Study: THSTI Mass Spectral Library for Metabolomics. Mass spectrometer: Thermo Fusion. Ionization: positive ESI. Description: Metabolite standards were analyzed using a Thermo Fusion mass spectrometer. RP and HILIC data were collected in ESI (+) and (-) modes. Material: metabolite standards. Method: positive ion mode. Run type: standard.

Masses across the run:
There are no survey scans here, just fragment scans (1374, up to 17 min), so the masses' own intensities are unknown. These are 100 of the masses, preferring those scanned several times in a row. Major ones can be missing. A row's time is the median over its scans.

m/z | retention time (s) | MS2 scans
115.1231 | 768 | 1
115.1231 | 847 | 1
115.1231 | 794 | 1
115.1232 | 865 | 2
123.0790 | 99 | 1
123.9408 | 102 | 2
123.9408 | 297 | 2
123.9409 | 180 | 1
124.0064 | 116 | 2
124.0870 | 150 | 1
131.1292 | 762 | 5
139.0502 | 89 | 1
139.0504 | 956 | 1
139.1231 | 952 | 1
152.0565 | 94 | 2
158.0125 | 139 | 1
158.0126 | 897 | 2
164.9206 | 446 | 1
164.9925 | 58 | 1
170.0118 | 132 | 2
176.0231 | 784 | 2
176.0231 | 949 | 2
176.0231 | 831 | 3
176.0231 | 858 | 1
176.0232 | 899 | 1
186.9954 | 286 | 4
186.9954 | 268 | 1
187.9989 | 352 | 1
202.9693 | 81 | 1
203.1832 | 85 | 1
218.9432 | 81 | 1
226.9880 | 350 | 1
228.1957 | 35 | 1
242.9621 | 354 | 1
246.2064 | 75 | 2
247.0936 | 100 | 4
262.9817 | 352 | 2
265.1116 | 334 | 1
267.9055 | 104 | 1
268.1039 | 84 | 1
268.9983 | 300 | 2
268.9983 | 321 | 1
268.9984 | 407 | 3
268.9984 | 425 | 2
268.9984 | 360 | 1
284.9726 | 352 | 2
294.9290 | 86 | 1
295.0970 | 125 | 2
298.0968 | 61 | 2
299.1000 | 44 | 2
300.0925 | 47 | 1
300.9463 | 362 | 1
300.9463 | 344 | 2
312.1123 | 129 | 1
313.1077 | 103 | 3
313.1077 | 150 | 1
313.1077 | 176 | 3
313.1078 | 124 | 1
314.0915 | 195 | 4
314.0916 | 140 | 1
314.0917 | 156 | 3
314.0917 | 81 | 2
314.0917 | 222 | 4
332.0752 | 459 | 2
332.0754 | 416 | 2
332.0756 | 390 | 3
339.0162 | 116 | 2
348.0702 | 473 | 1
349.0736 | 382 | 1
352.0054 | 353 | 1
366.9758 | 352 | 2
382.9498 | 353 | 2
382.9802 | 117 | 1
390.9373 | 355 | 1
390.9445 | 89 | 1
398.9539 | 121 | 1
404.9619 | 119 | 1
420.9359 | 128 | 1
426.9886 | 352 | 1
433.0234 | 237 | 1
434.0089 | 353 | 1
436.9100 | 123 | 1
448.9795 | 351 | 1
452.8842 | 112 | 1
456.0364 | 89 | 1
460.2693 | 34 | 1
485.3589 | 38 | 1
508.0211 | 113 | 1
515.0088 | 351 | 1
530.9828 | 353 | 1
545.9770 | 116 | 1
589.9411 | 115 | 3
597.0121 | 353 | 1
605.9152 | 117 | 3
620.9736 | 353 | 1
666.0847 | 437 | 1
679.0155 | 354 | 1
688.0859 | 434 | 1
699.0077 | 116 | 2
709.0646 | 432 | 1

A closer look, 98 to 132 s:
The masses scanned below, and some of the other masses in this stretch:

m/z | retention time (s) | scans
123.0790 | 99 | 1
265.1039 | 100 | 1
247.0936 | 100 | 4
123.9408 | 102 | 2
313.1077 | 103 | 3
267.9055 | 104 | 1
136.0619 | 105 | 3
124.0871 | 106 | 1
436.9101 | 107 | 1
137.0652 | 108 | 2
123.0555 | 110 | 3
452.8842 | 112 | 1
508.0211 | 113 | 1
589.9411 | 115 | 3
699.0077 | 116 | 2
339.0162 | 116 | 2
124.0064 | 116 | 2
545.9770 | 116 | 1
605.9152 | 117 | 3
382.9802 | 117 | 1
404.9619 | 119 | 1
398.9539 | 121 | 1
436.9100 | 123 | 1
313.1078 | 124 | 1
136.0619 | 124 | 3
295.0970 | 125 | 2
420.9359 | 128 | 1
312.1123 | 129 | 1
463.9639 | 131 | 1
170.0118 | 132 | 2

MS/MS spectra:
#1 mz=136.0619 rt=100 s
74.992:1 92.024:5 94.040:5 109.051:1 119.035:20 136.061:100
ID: Composition C5H6N5+; not identified further. Class: Imidazopyrimidines.
Peak assignments:
- 136.061 C5H6N5+ (precursor)
- 119.035 C5H3N4+ (loss of NH3)
- 109.051 C4H5N4+ (loss of HCN)
- 94.040 C4H4N3+ (loss of CH2N2)
- 92.024 C4H2N3+ (loss of CH4N2)

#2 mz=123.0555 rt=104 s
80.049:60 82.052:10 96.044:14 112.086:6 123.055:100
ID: Ion C6H7N2O+, likely [M+H]+ of C6H6N2O; structure open.
Peak assignments:
- 123.055 C6H7N2O+ (precursor)
- 96.044 C5H6NO+ (loss of HCN)
- 80.049 C5H6N+ (loss of HNCO)

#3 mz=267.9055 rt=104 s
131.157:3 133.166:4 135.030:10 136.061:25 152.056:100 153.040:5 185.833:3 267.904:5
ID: No formula scored well. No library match.

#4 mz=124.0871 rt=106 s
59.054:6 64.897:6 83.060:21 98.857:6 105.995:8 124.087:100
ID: Composition C6H10N3+; not identified further.

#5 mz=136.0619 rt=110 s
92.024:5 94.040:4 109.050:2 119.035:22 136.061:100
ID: Composition C5H6N5+; not identified further.
Peak assignments:
- 136.061 C5H6N5+ (precursor)
- 119.035 C5H3N4+ (loss of NH3)
- 109.050 C4H5N4+ (loss of HCN)
- 94.040 C4H4N3+ (loss of CH2N2)
- 92.024 C4H2N3+ (loss of CH4N2)

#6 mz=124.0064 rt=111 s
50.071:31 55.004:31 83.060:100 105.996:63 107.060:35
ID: Best ion formula, uncertain: C2H6NO3S+.

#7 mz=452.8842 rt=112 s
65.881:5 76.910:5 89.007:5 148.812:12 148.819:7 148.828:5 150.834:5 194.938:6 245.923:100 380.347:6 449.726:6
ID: Reads as inorganic or metal-containing ion.

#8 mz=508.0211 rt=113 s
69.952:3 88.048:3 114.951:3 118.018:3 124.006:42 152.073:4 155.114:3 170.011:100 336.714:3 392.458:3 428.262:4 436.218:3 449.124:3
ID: Candidate ion formulas, none certain: C17H18NO13S2+ 0.29. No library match.

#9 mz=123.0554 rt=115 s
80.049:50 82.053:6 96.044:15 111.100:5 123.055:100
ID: Ion C6H7N2O+, likely [M+H]+ of C6H6N2O; structure open.
Peak assignments:
- 123.055 C6H7N2O+ (precursor)
- 96.044 C5H6NO+ (loss of HCN)
- 80.049 C5H6N+ (loss of HNCO)

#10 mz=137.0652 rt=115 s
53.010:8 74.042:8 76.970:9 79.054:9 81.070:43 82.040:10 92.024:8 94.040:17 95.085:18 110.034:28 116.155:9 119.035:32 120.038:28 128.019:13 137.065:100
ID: Composition C5H6N5+; not identified further. The selected precursor is its M+1 isotope peak.

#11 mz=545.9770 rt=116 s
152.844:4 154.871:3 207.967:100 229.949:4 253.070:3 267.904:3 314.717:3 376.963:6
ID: Reads as inorganic or metal-containing ion.

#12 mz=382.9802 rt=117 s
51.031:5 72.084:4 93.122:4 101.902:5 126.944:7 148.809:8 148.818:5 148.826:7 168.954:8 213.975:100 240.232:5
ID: Reads as inorganic or metal-containing ion.

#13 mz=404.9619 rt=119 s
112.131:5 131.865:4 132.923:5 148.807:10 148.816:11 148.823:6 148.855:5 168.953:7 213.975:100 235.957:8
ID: Reads as inorganic or metal-containing ion.

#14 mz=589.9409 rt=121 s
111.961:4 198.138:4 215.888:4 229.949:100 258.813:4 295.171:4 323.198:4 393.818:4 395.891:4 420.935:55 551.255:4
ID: Reads as inorganic or metal-containing ion.

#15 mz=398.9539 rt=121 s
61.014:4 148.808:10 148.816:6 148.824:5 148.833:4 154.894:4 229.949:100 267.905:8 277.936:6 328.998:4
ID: Reads as inorganic or metal-containing ion.

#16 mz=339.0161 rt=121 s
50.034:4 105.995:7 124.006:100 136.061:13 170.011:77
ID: Composition C6H15N2O10S2+; not identified further.
Peak assignments:
- 170.011 C3H8NO5S+
- 136.061 C4H10NO4+
- 124.006 C2H6NO3S+
- 105.995 C2H4NO2S+

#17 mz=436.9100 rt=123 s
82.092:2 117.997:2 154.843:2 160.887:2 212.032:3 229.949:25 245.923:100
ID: Reads as inorganic or metal-containing ion.

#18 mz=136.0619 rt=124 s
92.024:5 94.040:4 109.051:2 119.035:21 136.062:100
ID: Composition C5H6N5+; not identified further. Class: Imidazopyrimidines.
Peak assignments:
- 136.062 C5H6N5+ (precursor)
- 119.035 C5H3N4+ (loss of NH3)
- 109.051 C4H5N4+ (loss of HCN)
- 94.040 C4H4N3+ (loss of CH2N2)
- 92.024 C4H2N3+ (loss of CH4N2)

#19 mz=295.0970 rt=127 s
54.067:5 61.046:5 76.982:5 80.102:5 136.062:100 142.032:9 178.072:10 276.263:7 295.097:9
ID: Small ions: 136.062 C5H6N5+. Candidate ion formulas, none certain: C11H15N6O2S+ 0.30. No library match.

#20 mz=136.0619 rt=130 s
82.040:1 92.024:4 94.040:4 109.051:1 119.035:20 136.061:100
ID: C5H5N5, seen as [M+H]+. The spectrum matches Adenine, Nc1ncnc2[nH]cnc12 (MSI level 2).
Peak assignments:
- 136.061 C5H6N5+ (precursor)
- 119.035 C5H3N4+ (loss of NH3)
- 109.051 C4H5N4+ (loss of HCN)
- 94.040 C4H4N3+ (loss of CH2N2)
- 92.024 C4H2N3+ (loss of CH4N2)
- 82.040 C3H4N3+ (loss of C2H2N2)

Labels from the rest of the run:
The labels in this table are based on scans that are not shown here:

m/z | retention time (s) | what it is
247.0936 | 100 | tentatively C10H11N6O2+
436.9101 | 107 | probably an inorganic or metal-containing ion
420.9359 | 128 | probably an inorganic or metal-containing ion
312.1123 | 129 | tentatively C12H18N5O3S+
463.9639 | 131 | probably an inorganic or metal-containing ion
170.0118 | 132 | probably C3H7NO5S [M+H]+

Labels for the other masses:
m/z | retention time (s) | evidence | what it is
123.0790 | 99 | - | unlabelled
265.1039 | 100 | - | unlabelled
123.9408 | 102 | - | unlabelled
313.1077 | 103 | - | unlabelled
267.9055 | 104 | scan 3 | unlabelled
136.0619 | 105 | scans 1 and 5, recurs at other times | C5H6N5+ (perhaps background, or a peak's tail)
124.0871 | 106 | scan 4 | probably C6H10N3+
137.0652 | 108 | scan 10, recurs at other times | perhaps an isotope peak of C5H6N5+ (perhaps background, or a peak's tail)
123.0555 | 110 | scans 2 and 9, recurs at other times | probably C6H6N2O [M+H]+ (perhaps background, or a peak's tail)
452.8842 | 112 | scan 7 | probably an inorganic or metal-containing ion
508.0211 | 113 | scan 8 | unlabelled
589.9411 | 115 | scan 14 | probably an inorganic or metal-containing ion
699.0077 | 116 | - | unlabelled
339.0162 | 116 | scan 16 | C6H15N2O10S2+
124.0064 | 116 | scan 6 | tentatively C2H6NO3S+
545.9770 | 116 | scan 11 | probably an inorganic or metal-containing ion
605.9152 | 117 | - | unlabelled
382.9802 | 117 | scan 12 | probably an inorganic or metal-containing ion
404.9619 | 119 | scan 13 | probably an inorganic or metal-containing ion
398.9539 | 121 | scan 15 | probably an inorganic or metal-containing ion
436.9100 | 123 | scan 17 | probably an inorganic or metal-containing ion
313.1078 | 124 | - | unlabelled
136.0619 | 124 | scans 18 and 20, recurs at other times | putatively Adenine, C5H5N5 [M+H]+ (perhaps background, or a peak's tail)
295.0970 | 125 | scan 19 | unlabelled